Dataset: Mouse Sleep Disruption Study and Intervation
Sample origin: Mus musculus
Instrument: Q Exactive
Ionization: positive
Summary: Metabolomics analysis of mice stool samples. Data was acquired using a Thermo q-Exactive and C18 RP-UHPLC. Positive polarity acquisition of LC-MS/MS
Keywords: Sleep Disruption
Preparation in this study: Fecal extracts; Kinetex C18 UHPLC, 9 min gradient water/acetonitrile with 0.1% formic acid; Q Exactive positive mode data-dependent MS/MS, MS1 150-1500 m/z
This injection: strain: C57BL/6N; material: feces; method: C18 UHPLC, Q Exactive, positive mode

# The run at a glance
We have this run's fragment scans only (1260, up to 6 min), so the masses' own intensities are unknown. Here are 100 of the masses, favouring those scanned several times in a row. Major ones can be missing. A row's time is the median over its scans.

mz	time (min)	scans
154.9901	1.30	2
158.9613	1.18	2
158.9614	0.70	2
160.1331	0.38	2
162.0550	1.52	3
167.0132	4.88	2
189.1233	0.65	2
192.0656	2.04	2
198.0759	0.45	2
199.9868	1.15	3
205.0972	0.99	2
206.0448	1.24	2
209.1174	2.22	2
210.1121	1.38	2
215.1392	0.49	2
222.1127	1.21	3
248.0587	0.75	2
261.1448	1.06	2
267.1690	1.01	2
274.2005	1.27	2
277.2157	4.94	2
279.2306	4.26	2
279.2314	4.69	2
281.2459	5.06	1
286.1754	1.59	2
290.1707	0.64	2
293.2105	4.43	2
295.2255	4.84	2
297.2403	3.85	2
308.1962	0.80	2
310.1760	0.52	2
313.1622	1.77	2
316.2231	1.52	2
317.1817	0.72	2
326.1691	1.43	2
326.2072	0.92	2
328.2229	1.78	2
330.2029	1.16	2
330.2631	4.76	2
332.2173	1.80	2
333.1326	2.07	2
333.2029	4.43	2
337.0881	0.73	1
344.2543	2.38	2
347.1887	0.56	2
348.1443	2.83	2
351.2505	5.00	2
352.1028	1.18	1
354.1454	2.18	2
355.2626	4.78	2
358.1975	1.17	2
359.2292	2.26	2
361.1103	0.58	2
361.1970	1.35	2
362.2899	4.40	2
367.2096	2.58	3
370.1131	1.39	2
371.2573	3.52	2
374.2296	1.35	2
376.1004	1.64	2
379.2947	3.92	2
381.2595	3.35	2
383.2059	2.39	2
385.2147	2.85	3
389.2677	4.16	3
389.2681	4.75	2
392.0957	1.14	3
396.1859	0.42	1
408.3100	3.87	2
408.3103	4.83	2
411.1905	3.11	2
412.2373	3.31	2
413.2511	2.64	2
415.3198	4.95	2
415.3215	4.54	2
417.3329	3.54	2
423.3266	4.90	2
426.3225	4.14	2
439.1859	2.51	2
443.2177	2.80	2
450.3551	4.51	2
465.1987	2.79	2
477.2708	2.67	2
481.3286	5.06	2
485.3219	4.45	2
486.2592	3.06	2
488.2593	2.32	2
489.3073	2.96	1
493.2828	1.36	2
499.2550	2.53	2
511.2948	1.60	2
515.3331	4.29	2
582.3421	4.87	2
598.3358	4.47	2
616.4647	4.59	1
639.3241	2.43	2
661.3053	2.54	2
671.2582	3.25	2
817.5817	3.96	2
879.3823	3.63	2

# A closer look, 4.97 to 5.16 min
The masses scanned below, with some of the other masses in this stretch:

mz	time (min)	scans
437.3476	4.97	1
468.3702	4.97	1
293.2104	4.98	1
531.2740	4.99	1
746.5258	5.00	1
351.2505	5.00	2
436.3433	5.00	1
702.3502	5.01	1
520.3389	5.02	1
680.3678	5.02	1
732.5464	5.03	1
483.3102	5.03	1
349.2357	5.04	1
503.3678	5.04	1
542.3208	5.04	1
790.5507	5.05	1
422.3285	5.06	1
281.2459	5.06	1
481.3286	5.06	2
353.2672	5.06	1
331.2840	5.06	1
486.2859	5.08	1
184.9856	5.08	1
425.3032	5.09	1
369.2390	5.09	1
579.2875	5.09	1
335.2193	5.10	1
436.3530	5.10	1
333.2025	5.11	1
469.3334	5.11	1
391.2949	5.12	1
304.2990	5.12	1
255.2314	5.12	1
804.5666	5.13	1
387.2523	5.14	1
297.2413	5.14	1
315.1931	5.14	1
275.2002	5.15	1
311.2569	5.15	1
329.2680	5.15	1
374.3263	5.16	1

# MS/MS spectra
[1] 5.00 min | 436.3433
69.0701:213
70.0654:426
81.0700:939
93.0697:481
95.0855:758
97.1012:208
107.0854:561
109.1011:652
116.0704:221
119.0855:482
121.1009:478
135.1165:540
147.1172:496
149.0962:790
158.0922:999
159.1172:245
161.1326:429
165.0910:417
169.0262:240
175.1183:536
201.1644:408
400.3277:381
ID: Tentative composition C26H46NO4+. This scan alone may not settle the call.
Peaks:
m/z 69.0701 C5H9+
m/z 81.0700 C6H9+
m/z 93.0697 C7H9+
m/z 95.0855 C7H11+
m/z 97.1012 C7H13+
m/z 107.0854 C8H11+
m/z 109.1011 C8H13+
m/z 119.0855 C9H11+
m/z 121.1009 C9H13+
m/z 135.1165 C10H15+
m/z 147.1172 C11H15+
m/z 149.0962 C10H13O+
m/z 159.1172 C12H15+
m/z 161.1326 C12H17+
m/z 165.0910 C10H13O2+
m/z 201.1644 C15H21+

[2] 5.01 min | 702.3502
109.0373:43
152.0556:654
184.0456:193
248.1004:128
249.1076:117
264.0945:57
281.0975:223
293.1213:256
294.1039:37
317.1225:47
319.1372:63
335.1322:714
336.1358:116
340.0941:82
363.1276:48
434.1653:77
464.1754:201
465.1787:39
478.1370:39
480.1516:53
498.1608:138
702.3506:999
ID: C33H53N5NaO8S+; most likely C33H53N5O8S as [M+Na]+. No structure assigned.
Peaks:
m/z 109.0373 C3H6N2NaO+
m/z 152.0556 C4H10NO5+
m/z 248.1004 C10H15N3NaO3+
m/z 249.1076 C9H17N2O6+
m/z 480.1516 C18H27N5NaO7S+
m/z 702.3506 C33H53N5NaO8S+ precursor

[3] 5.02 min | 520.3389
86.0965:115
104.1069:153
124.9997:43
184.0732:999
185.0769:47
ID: Fragments are those of a lysophosphatidylcholine. Mass fits LPC 18:2, C26H50NO7P, as [M+H]+.
Peaks:
m/z 86.0965 C5H12N+
m/z 104.1069 C5H14NO+
m/z 124.9997 C2H6O4P+
m/z 184.0732 C5H15NO4P+

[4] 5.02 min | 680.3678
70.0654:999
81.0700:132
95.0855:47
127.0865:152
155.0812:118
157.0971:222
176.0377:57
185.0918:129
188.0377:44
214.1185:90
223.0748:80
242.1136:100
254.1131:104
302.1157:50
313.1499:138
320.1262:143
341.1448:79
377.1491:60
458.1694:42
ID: Elutes with scan 2, and together they fit one molecule, C33H53N5O8S, as [M+Na]+ there and [M+H]+ here. So this ion is probably C33H54N5O8S+.
Peaks:
m/z 70.0654 C4H8N+
m/z 81.0700 C6H9+
m/z 95.0855 C7H11+
m/z 127.0865 C6H11N2O+
m/z 155.0812 C7H11N2O2+
m/z 157.0971 C7H13N2O2+
m/z 176.0377 C6H10NO3S+
m/z 185.0918 C8H13N2O3+
m/z 188.0377 C7H10NO3S+
m/z 214.1185 C9H16N3O3+
m/z 242.1136 C10H16N3O4+
m/z 254.1131 C11H16N3O4+
m/z 302.1157 C12H20N3O4S+
m/z 313.1499 C13H21N4O5+
m/z 320.1262 C12H22N3O5S+
m/z 377.1491 C14H25N4O6S+
m/z 458.1694 C18H28N5O7S+

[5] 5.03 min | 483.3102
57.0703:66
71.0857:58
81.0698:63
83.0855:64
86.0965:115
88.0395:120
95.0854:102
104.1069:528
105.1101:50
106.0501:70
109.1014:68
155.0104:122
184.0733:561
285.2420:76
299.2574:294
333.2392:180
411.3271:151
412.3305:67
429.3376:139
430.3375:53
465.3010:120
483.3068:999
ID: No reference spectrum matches. Formula: undetermined. Mass differences fit H2O to 465.3010. By mass alone: 109.1014 C8H13+, 106.0501 C3H8NO3+, 104.1069 C5H14NO+, 95.0854 C7H11+, 88.0395 C3H6NO2+, 86.0965 C5H12N+, 83.0855 C6H11+, 81.0698 C6H9+, 71.0857 C5H11+, 57.0703 C4H9+. Possible markers: 104.1069 (choline).

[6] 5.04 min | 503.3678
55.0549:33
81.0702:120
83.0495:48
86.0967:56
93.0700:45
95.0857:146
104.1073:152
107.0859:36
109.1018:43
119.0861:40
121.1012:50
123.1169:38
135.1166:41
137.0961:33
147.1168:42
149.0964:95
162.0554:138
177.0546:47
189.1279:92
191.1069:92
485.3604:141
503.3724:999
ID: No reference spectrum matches. Candidate ion formulas, none certain: C26H51N2O7+ 0.81. The first would be C26H50N2O7 as [M+H]+. Assuming C26H51N2O7+: fragment formulas: 485.3604 C26H49N2O6+, 191.1069 C12H15O2+, 189.1279 C13H17O+, 177.0546 C10H9O3+, 162.0554 C9H8NO2+, 149.0964 C10H13O+, 147.1168 C11H15+, 137.0961 C9H13O+, 135.1166 C10H15+, 123.1169 C9H15+, 121.1012 C9H13+, 119.0861 C9H11+, 109.1018 C8H13+, 107.0859 C8H11+, 104.1073 C5H14NO+, 95.0857 C7H11+, 93.0700 C7H9+, 86.0967 C5H12N+, 83.0495 C5H7O+, 81.0702 C6H9+, 55.0549 C4H7+.

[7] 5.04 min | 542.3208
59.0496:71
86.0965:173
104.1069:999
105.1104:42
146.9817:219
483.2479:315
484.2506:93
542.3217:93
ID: Appears at about the same time as scan 3, and together they fit one molecule, C26H50NO7P, as [M+H]+ there and [M+Na]+ here. That would make the ion C26H50NNaO7P+.
Peaks:
m/z 59.0496 C3H7O+
m/z 86.0965 C5H12N+
m/z 104.1069 C5H14NO+
m/z 146.9817 C2H5NaO4P+
m/z 483.2479 C23H41NaO7P+
m/z 542.3217 C26H50NNaO7P+ precursor

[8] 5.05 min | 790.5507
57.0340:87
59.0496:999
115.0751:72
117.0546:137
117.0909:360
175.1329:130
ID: Tentative composition C38H80NO15+. The call may need more than this one scan.
Peaks:
m/z 57.0340 C3H5O+
m/z 59.0496 C3H7O+
m/z 115.0751 C6H11O2+
m/z 117.0546 C5H9O3+
m/z 117.0909 C6H13O2+
m/z 175.1329 C9H19O3+

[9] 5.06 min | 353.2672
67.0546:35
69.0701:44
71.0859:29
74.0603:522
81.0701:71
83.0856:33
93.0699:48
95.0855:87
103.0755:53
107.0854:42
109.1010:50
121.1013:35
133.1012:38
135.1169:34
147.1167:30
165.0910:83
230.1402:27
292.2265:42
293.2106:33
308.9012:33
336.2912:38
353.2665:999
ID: Tentative composition C19H38NaO4+.

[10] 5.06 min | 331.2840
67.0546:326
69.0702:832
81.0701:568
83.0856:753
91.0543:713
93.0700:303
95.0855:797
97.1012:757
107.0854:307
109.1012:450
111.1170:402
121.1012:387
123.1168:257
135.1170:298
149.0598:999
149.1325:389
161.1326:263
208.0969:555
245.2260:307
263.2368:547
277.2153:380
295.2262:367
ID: C19H39O4+; most likely C19H38O4 as [M+H]+. No structure assigned. Class: Fatty Acyls.
Possible structures for C19H38O4 [M+H]+ (probability):
methyl 9,18-dihydroxyoctadecanoate, COC(=O)CCCCCCCC(O)CCCCCCCCCO: 0.13
methyl 10,18-dihydroxyoctadecanoate, COC(=O)CCCCCCCCC(O)CCCCCCCCO: 0.13
methyl 9,10-dihydroxyoctadecanoate, CCCCCCCCC(O)C(O)CCCCCCCC(=O)OC: 0.04
none of these: 0.70
Peaks:
m/z 67.0546 C5H7+
m/z 69.0702 C5H9+
m/z 81.0701 C6H9+
m/z 83.0856 C6H11+
m/z 91.0543 C7H7+
m/z 93.0700 C7H9+
m/z 95.0855 C7H11+
m/z 97.1012 C7H13+
m/z 107.0854 C8H11+
m/z 109.1012 C8H13+
m/z 111.1170 C8H15+
m/z 121.1012 C9H13+
m/z 123.1168 C9H15+
m/z 135.1170 C10H15+
m/z 149.1325 C11H17+
m/z 161.1326 C12H17+
m/z 245.2260 C18H29+
m/z 263.2368 C18H31O+

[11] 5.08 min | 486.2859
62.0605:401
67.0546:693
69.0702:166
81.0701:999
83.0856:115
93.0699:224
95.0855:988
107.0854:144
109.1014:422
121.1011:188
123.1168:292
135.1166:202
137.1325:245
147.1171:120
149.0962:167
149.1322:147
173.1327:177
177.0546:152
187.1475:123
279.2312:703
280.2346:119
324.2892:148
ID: Tentative composition C28H40NO6+.
Peaks:
m/z 62.0605 C2H8NO+
m/z 67.0546 C5H7+
m/z 69.0702 C5H9+
m/z 81.0701 C6H9+
m/z 83.0856 C6H11+
m/z 93.0699 C7H9+
m/z 95.0855 C7H11+
m/z 107.0854 C8H11+
m/z 109.1014 C8H13+
m/z 121.1011 C9H13+
m/z 123.1168 C9H15+
m/z 135.1166 C10H15+
m/z 137.1325 C10H17+
m/z 147.1171 C11H15+
m/z 149.0962 C10H13O+
m/z 149.1322 C11H17+
m/z 173.1327 C13H17+
m/z 177.0546 C10H9O3+
m/z 187.1475 C14H19+
m/z 279.2312 C18H31O2+

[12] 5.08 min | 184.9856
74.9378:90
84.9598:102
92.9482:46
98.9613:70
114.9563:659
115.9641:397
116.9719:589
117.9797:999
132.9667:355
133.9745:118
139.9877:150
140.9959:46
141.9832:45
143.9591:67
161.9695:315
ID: Likely inorganic or metal-containing ion.

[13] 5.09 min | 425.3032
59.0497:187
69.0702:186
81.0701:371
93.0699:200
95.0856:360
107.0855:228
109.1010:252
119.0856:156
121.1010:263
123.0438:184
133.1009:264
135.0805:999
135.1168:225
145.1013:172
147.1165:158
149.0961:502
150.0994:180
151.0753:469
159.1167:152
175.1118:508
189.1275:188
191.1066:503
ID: Tentative composition C28H41O3+. May be an in-source fragment.
Peaks:
m/z 59.0497 C3H7O+
m/z 69.0702 C5H9+
m/z 81.0701 C6H9+
m/z 93.0699 C7H9+
m/z 95.0856 C7H11+
m/z 107.0855 C8H11+
m/z 109.1010 C8H13+
m/z 119.0856 C9H11+
m/z 121.1010 C9H13+
m/z 123.0438 C7H7O2+
m/z 133.1009 C10H13+
m/z 135.0805 C9H11O+
m/z 135.1168 C10H15+
m/z 145.1013 C11H13+
m/z 147.1165 C11H15+
m/z 149.0961 C10H13O+
m/z 151.0753 C9H11O2+
m/z 159.1167 C12H15+
m/z 175.1118 C12H15O+
m/z 189.1275 C13H17O+
m/z 191.1066 C12H15O2+

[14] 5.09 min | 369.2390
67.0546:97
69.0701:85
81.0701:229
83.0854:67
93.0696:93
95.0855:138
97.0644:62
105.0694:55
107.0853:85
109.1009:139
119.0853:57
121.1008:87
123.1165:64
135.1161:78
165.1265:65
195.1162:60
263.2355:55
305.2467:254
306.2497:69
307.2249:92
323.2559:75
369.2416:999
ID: Elutes with scan 10, and the two masses fit one molecule, C19H38O4, as [M+H]+ there and [M+K]+ here. From this scan alone: Ion formula C24H33O3+; adduct and structure open.
Peaks:
m/z 67.0546 C5H7+
m/z 69.0701 C5H9+
m/z 81.0701 C6H9+
m/z 83.0854 C6H11+
m/z 93.0696 C7H9+
m/z 95.0855 C7H11+
m/z 97.0644 C6H9O+
m/z 105.0694 C8H9+
m/z 107.0853 C8H11+
m/z 109.1009 C8H13+
m/z 119.0853 C9H11+
m/z 121.1008 C9H13+
m/z 123.1165 C9H15+
m/z 135.1161 C10H15+
m/z 165.1265 C11H17O+
m/z 195.1162 C15H15+
m/z 369.2416 C24H33O3+ precursor

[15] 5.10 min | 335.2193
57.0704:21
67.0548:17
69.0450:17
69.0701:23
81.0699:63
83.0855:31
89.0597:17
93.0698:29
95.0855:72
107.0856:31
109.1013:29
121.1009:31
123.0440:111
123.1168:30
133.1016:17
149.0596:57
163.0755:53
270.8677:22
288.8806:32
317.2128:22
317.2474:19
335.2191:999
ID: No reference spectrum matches. Formula: undetermined. By mass alone: 133.1016 C10H13+, 123.1168 C9H15+, 121.1009 C9H13+, 109.1013 C8H13+, 107.0856 C8H11+, 95.0855 C7H11+, 93.0698 C7H9+, 89.0597 C4H9O2+, 83.0855 C6H11+, 81.0699 C6H9+, 69.0701 C5H9+, 69.0450 C3H5N2+, 67.0548 C5H7+, 57.0704 C4H9+. Possible markers: 89.0597 (polyethylene glycol unit).

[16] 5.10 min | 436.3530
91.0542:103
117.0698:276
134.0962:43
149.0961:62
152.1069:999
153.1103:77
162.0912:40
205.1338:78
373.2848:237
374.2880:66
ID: C25H46N3O3+; most likely C25H42N2O3 as [M+NH4]+. No structure assigned.
Peaks:
m/z 91.0542 C7H7+
m/z 117.0698 C9H9+
m/z 134.0962 C9H12N+
m/z 149.0961 C10H13O+
m/z 152.1069 C9H14NO+
m/z 162.0912 C10H12NO+
m/z 205.1338 C12H17N2O+
m/z 373.2848 C23H37N2O2+

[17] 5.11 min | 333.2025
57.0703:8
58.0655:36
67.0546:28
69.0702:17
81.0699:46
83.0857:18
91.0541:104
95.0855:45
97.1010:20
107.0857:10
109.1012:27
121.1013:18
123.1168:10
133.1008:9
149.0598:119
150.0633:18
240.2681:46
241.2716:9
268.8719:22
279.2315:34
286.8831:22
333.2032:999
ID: Tentative composition C18H30NaO4+.
Peaks:
m/z 57.0703 C4H9+
m/z 67.0546 C5H7+
m/z 69.0702 C5H9+
m/z 81.0699 C6H9+
m/z 83.0857 C6H11+
m/z 91.0541 C7H7+
m/z 95.0855 C7H11+
m/z 97.1010 C7H13+
m/z 107.0857 C8H11+
m/z 109.1012 C8H13+
m/z 121.1013 C9H13+
m/z 123.1168 C9H15+
m/z 133.1008 C10H13+
m/z 149.0598 C9H9O2+
m/z 333.2032 C18H30NaO4+ precursor

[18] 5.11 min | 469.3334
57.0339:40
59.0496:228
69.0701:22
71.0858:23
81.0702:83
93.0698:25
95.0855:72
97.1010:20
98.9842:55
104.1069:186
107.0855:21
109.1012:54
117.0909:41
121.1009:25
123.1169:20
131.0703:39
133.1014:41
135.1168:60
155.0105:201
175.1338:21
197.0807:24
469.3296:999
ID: Tentative composition C30H45O4+. This scan alone may not settle the call.
Peaks:
m/z 57.0339 C3H5O+
m/z 59.0496 C3H7O+
m/z 69.0701 C5H9+
m/z 71.0858 C5H11+
m/z 81.0702 C6H9+
m/z 93.0698 C7H9+
m/z 95.0855 C7H11+
m/z 97.1010 C7H13+
m/z 107.0855 C8H11+
m/z 109.1012 C8H13+
m/z 117.0909 C6H13O2+
m/z 121.1009 C9H13+
m/z 123.1169 C9H15+
m/z 131.0703 C6H11O3+
m/z 133.1014 C10H13+
m/z 135.1168 C10H15+
m/z 175.1338 C9H19O3+
m/z 197.0807 C10H13O4+
m/z 469.3296 C30H45O4+ precursor

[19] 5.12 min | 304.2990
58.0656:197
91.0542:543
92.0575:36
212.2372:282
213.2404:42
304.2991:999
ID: [M]+ of C21H38N; probably Benzododecinium, CCCCCCCCCCCC[N+](C)(C)Cc1ccccc1 or a near isomer. Class: Benzene and substituted derivatives.
Peaks:
m/z 58.0656 C3H8N+
m/z 91.0542 C7H7+
m/z 212.2372 C14H30N+
m/z 304.2991 C21H38N+ precursor

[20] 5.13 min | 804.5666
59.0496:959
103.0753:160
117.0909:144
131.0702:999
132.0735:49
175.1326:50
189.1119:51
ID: Tentative composition C39H82NO15+.
Possible structures for C39H78O15 [M+NH4]+ (probability):
CC(O)COC(C)COC(C)COC(C)COC(C)COC(C)COC(C)COC(C)COC(C)COC(C)COC(C)COC(C)COC(C)C(=O)O (in silico): 0.11
CC(O)COC(C)COC(C)COC(C)COC(C)COC(C)COC(C)COC(C)COC(C)COC(C)COC(C)COC(C)COCCC(=O)O: 0.06
none of these: 0.83
Peaks:
m/z 59.0496 C3H7O+
m/z 103.0753 C5H11O2+
m/z 117.0909 C6H13O2+
m/z 131.0702 C6H11O3+
m/z 175.1326 C9H19O3+
m/z 189.1119 C9H17O4+

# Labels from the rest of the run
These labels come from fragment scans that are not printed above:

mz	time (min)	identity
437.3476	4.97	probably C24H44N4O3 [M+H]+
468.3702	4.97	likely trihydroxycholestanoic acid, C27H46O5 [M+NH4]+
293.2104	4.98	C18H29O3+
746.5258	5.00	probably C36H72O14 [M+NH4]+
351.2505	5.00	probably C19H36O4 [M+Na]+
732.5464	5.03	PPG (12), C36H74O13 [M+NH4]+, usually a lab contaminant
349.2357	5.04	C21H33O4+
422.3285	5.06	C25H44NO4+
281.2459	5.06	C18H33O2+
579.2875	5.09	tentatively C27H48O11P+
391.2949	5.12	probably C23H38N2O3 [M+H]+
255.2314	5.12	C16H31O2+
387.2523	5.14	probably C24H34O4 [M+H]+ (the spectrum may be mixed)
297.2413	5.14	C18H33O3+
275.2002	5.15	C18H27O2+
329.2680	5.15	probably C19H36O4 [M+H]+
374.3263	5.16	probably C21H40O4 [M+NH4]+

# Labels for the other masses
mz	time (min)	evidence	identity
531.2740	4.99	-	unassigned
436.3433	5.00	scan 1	tentatively C26H46NO4+
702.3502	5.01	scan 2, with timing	probably [M+Na]+ of the molecule that gives 680.3678 (C33H53N5O8S)
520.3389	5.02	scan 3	LPC 18:2, C26H50NO7P [M+H]+
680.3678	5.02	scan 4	probably C33H53N5O8S [M+H]+
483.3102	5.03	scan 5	unassigned
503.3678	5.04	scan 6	unassigned
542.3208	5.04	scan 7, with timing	probably [M+Na]+ of the molecule that gives 520.3389 (LPC 18:2)
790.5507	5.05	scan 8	tentatively C38H80NO15+
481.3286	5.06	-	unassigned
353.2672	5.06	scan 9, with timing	probably [M+Na]+ of the molecule that gives 331.2840 (C19H38O4)
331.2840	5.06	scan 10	probably C19H38O4 [M+H]+
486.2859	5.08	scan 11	tentatively C28H40NO6+
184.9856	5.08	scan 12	probably an inorganic or metal-containing ion
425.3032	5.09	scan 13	tentatively C28H41O3+
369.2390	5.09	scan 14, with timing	C24H33O3+, though it may just be [M+K]+ of the molecule that gives 331.2840 (C19H38O4)
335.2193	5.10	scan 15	unassigned
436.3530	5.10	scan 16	probably C25H42N2O3 [M+NH4]+
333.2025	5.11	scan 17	tentatively C18H30NaO4+
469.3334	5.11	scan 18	tentatively C30H45O4+
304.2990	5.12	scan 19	likely Benzododecinium or an isomer, C21H38N [M]+, usually a lab contaminant
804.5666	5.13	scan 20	tentatively C39H82NO15+
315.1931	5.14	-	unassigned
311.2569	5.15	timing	probably [M+H-H2O]+ of the molecule that gives 329.2680 (C19H36O4)

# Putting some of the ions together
- At 5.02 min, 2 masses probably come from one molecule, LPC 18:2 (C26H50NO7P): 520.3389 [M+H]+ and 542.3208 [M+Na]+.
- At 5.02 min, 2 masses probably come from one molecule, C33H53N5O8S: 680.3678 [M+H]+ and 702.3502 [M+Na]+.
- At 5.06 min, 2 masses probably come from one molecule, C19H38O4: 331.2840 [M+H]+ and 353.2672 [M+Na]+.
- At 5.15 min, 2 masses probably come from one molecule, C19H36O4: 329.2680 [M+H]+ and 311.2569 [M+H-H2O]+.